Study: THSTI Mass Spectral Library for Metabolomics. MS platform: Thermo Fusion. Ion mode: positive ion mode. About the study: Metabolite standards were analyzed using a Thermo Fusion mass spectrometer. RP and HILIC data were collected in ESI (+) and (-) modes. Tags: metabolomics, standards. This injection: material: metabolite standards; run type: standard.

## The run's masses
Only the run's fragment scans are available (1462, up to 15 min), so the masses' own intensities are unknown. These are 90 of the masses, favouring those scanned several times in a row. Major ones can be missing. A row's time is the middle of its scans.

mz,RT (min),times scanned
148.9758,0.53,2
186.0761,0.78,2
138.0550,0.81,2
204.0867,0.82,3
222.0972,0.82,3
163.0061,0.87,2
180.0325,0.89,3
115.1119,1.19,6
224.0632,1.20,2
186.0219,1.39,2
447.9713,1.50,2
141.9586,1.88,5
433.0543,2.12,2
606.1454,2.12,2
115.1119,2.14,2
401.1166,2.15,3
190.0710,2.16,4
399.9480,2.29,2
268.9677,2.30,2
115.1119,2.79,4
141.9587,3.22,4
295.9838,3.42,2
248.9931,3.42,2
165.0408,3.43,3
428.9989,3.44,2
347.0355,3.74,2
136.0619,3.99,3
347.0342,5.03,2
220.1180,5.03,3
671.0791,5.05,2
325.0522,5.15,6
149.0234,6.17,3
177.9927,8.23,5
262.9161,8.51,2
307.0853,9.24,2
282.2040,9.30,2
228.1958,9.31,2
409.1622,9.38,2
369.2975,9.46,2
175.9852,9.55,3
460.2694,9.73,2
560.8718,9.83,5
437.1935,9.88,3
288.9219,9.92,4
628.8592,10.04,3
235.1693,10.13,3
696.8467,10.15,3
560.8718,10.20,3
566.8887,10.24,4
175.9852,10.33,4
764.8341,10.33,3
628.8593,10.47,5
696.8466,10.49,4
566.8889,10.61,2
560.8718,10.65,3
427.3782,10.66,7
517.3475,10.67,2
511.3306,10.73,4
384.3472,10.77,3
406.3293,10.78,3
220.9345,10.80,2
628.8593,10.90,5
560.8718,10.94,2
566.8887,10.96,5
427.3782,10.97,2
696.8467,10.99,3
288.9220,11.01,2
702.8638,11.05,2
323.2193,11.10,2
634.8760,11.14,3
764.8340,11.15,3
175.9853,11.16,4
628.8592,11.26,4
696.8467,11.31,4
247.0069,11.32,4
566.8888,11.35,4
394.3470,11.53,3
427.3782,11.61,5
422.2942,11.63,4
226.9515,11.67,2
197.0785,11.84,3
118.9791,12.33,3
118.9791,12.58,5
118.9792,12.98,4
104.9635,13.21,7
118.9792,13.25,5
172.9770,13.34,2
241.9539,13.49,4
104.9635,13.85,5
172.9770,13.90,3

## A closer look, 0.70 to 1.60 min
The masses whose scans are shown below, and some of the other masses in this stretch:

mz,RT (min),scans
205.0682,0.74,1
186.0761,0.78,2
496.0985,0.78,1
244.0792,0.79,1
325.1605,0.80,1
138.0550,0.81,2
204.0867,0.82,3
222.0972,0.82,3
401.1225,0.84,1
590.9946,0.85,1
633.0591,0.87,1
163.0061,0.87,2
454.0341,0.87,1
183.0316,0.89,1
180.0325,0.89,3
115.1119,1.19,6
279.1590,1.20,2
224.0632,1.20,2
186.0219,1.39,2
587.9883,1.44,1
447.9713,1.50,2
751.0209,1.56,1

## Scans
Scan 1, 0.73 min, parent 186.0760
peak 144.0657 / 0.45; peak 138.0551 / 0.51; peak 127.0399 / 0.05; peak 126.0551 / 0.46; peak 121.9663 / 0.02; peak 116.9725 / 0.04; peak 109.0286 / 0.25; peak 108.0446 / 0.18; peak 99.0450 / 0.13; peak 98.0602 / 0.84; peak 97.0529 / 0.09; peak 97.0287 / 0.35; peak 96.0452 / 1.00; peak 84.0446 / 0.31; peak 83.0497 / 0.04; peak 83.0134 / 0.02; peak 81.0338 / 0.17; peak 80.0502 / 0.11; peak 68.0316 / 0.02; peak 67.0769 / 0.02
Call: Assigned ions: 138.0551 C7H8NO2+, 126.0551 C6H8NO2+, 98.0602 C5H8NO+, 96.0452 C5H6NO+. Ion formula C8H12NO4+; adduct and structure open. (p = 1.00)

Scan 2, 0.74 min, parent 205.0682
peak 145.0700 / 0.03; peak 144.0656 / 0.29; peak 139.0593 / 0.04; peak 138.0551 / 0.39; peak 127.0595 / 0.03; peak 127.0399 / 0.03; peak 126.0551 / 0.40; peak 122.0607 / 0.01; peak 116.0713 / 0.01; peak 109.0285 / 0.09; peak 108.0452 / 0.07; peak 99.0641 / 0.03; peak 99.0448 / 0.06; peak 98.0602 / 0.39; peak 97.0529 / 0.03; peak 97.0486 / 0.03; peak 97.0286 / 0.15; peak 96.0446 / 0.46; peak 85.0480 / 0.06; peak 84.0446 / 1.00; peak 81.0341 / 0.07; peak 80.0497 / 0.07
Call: Ion formula C6H14NaO6+; adduct and structure open. This ion alone may not settle the call. Some main peaks are unassigned, so the spectrum may be mixed.

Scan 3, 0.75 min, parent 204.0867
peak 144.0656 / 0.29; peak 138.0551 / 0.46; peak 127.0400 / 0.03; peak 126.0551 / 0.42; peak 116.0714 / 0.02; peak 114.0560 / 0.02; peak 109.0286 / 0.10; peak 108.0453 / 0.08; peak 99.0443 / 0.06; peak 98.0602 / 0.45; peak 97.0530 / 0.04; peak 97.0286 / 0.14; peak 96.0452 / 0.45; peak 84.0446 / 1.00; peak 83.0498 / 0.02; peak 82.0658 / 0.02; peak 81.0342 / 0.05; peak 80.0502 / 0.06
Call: Fragments: 138.0551 C7H8NO2+, 96.0452 C5H6NO+, 84.0446 C4H6NO+. Ion formula C8H14NO5+; adduct and structure open. (p = 1.00) Class: Organooxygen compounds.

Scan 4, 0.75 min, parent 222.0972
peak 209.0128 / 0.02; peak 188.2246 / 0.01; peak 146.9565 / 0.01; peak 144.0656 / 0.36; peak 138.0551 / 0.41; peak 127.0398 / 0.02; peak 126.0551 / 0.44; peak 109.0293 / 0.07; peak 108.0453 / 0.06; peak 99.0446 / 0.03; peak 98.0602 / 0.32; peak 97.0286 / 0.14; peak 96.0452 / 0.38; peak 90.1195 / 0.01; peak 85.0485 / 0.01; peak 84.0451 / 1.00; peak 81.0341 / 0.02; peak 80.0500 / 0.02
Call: Peaks explained: 144.0656 C6H10NO3+, 138.0551 C7H8NO2+, 126.0551 C6H8NO2+, 98.0602 C5H8NO+, 96.0452 C5H6NO+, 84.0451 C4H6NO+. Ion C8H16NO6+, likely [M+H]+ of C8H15NO6; structure open. (p = 0.98).
Structure candidates for C8H15NO6 [M+H]+, most likely first: N-acetylglucosamine, CC(=O)NC1C(O)OC(CO)C(O)C1O 0.38; N-Acetyl-D-Mannosamine, CC(=O)NC(C=O)C(O)C(O)C(O)CO 0.11; CC(=O)NC(C(=O)C(O)CO)C(O)CO 0.04; something else 0.47

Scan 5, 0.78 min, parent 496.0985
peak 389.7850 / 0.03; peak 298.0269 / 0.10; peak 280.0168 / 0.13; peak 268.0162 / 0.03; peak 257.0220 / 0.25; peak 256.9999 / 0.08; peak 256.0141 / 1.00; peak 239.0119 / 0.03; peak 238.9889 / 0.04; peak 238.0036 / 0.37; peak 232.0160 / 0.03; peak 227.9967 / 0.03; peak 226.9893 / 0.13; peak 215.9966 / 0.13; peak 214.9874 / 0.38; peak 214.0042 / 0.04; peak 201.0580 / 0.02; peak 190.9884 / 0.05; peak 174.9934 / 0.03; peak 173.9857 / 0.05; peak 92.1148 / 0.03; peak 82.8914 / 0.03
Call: Formula: undetermined. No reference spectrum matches.

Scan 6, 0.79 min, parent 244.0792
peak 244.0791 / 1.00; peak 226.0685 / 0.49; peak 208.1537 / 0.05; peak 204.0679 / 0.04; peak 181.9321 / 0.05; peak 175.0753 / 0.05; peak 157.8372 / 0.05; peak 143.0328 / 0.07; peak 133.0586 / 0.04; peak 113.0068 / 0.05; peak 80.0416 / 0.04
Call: Appears at about the same time as scan 4, and together they fit one molecule, C8H15NO6, as [M+H]+ there and [M+Na]+ here. That would make the ion C8H15NNaO6+.

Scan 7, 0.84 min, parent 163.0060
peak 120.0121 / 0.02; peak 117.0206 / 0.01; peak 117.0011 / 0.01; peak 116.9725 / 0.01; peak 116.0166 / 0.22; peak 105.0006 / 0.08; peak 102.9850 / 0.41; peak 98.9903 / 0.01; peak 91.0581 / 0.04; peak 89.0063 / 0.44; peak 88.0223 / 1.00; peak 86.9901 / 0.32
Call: Neutral losses: C2H4O2 to 102.9850, C2H2O3 to 89.0063. Ion formula C5H7O4S+; adduct and structure open. This ion alone may not settle the call. Some main peaks are unassigned, so the spectrum may be mixed.

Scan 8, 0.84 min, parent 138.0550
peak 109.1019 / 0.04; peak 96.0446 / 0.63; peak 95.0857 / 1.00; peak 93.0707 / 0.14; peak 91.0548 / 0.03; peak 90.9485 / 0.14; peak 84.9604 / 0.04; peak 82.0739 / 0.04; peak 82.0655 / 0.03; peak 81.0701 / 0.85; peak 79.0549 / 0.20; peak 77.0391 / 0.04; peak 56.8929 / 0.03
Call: Neutral losses: C2H2O to 96.0446. Assigned product ions: 96.0446 C5H6NO+, 79.0549 C6H7+, 77.0391 C6H5+. Ion formula C7H8NO2+; adduct and structure open. May be an in-source fragment. Some main peaks are unassigned, so the spectrum may be mixed.

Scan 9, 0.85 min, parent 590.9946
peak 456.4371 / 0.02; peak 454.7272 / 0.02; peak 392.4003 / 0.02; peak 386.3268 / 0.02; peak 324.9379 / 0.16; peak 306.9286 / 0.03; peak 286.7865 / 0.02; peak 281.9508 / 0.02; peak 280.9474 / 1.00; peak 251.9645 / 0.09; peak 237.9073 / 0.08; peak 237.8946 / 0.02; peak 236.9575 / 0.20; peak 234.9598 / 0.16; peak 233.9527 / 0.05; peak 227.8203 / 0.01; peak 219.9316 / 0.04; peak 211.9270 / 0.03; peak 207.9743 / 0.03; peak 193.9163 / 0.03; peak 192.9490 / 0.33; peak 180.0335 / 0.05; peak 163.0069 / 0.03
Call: Reads as inorganic or metal-containing ion. (p = 0.65)

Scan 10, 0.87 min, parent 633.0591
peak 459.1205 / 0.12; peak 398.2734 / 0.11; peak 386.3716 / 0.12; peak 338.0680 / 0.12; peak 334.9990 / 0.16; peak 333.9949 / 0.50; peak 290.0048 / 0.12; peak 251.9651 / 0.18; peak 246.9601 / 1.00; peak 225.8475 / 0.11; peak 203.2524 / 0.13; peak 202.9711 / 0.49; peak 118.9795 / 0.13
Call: Formula: undetermined. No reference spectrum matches.

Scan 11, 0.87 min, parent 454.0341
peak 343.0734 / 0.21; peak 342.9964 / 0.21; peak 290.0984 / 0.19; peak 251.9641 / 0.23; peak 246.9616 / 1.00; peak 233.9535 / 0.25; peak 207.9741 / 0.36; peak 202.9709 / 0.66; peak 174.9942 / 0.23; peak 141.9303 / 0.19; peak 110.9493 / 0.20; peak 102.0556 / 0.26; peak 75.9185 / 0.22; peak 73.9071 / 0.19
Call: Reads as inorganic or metal-containing ion. (p = 0.65)

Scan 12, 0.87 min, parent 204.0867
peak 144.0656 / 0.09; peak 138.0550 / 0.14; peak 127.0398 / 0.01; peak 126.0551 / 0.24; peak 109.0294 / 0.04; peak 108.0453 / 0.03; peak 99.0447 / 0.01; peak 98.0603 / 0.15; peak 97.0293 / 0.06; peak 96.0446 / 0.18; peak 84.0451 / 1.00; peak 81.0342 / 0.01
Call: Elutes with scan 4, and together they fit one molecule, C8H15NO6, as [M+H]+ there and [M+H-H2O]+ here. So this ion is probably C8H14NO5+.

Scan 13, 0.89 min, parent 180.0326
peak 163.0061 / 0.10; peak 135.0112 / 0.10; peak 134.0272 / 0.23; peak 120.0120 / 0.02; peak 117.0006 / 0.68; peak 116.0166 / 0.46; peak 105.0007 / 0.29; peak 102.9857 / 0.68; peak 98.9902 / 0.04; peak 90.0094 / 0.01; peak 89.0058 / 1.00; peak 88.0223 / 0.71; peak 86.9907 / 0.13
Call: Fragment formulas: 117.0006 C4H5O2S+, 116.0166 C4H6NOS+, 105.0007 C3H5O2S+, 102.9857 C3H3O2S+, 89.0058 C3H5OS+, 88.0223 C3H6NS+. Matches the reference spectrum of S-carboxymethyl-l-cysteine. Formula C5H9NO4S, ion [M+H]+, structure C(SCC(N)C(=O)O)C(=O)O.

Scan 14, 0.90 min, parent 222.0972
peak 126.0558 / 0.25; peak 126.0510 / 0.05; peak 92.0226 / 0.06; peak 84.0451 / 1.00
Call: Peaks explained: 126.0558 C6H8NO2+, 84.0451 C4H6NO+. Ion formula C8H16NO6+; adduct and structure open. (p = 0.96).
Structure candidates for C8H15NO6 [M+H]+, most likely first: NC(=O)CC1OC(CO)C(O)C(O)C1O 0.13; 2-amino-5-(2,3-dihydroxypropoxy)-5-oxopentanoic acid, NC(CCC(=O)OCC(O)CO)C(=O)O (in silico) 0.07; N-acetylglucosamine, CC(=O)NC1C(O)OC(CO)C(O)C1O 0.07; N-Acetyl-D-Mannosamine, CC(=O)NC(C=O)C(O)C(O)C(O)CO 0.06; something else 0.67

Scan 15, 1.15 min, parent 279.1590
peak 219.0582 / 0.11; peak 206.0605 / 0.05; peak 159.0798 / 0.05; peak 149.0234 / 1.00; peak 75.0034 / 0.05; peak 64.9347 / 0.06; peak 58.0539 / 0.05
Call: Ion C16H23O4+, likely [M+H]+ of C16H22O4; structure open. (p = 0.95).
Structure candidates for C16H22O4 [M+H]+, most likely first: Dibutyl phthalate, CCCCOC(=O)c1ccccc1C(=O)OCCCC 0.30; Diisobutyl phthalate, CC(C)COC(=O)c1ccccc1C(=O)OCC(C)C 0.07; Octyl hydrogen phthalate, CCCCCCCCOC(=O)c1ccccc1C(=O)O 0.06; 2-Methyl butyl propyl phthalate, CCCOC(=O)c1ccccc1C(=O)OCC(C)CC 0.03; something else 0.54

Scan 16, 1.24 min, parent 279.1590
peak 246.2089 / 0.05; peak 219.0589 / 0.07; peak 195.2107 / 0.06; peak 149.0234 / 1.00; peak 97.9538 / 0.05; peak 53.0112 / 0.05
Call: Ion C16H23O4+, likely [M+H]+ of C16H22O4; structure open. (p = 0.95). Class: Benzene and substituted derivatives.
Structure candidates for C16H22O4 [M+H]+, most likely first: Diisobutyl phthalate, CC(C)COC(=O)c1ccccc1C(=O)OCC(C)C 0.23; Octyl hydrogen phthalate, CCCCCCCCOC(=O)c1ccccc1C(=O)O 0.07; Dibutyl phthalate, CCCCOC(=O)c1ccccc1C(=O)OCCCC 0.07; something else 0.63

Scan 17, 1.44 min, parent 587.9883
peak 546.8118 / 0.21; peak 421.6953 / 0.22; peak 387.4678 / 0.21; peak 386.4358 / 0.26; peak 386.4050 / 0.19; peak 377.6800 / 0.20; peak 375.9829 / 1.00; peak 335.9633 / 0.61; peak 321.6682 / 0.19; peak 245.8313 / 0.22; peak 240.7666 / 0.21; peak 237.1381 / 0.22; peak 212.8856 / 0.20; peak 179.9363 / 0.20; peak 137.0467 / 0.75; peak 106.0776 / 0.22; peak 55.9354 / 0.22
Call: Reads as inorganic or metal-containing ion. (p = 0.65)

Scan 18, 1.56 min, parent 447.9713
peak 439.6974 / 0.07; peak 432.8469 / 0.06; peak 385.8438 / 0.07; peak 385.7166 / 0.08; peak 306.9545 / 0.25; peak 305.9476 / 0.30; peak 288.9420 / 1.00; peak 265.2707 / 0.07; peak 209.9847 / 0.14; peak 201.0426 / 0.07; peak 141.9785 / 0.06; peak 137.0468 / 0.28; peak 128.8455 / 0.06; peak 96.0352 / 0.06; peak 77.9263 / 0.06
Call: Reads as inorganic or metal-containing ion. (p = 0.80)

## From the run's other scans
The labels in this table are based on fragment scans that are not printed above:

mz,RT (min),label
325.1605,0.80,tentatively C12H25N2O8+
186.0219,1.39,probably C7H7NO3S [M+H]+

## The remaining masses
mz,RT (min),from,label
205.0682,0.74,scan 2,probably C6H14NaO6+ (the spectrum may be mixed)
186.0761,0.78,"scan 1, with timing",probably [M+H-2H2O]+ of the molecule that gives 222.0972 (C8H15NO6)
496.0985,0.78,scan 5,unknown
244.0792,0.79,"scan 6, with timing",probably [M+Na]+ of the molecule that gives 222.0972 (C8H15NO6)
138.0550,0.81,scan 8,probably C7H8NO2+ (the spectrum may be mixed)
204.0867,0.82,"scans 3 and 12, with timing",probably [M+H-H2O]+ of the molecule that gives 222.0972 (C8H15NO6)
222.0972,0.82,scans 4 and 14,probably C8H15NO6 [M+H]+
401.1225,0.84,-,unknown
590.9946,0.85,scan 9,probably an inorganic or metal-containing ion
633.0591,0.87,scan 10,unknown
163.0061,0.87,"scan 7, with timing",probably [M+H-NH3]+ of the molecule that gives 180.0325 (putatively S-carboxymethyl-l-cysteine)
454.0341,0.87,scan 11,probably an inorganic or metal-containing ion
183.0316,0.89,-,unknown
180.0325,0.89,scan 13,"putatively S-carboxymethyl-l-cysteine, C5H9NO4S [M+H]+"
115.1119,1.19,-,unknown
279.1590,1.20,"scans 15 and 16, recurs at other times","probably C16H22O4 [M+H]+ (perhaps background, or a peak's tail)"
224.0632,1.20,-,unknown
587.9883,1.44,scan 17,probably an inorganic or metal-containing ion
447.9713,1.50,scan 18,probably an inorganic or metal-containing ion
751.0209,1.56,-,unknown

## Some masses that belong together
- At 0.82 min, 4 masses probably come from one molecule, C8H15NO6: 222.0972 [M+H]+, 244.0792 [M+Na]+, 204.0867 [M+H-H2O]+ and 186.0761 [M+H-2H2O]+.
- At 0.89 min, 2 masses probably come from one molecule, putatively S-carboxymethyl-l-cysteine (C5H9NO4S): 180.0325 [M+H]+ and 163.0061 [M+H-NH3]+.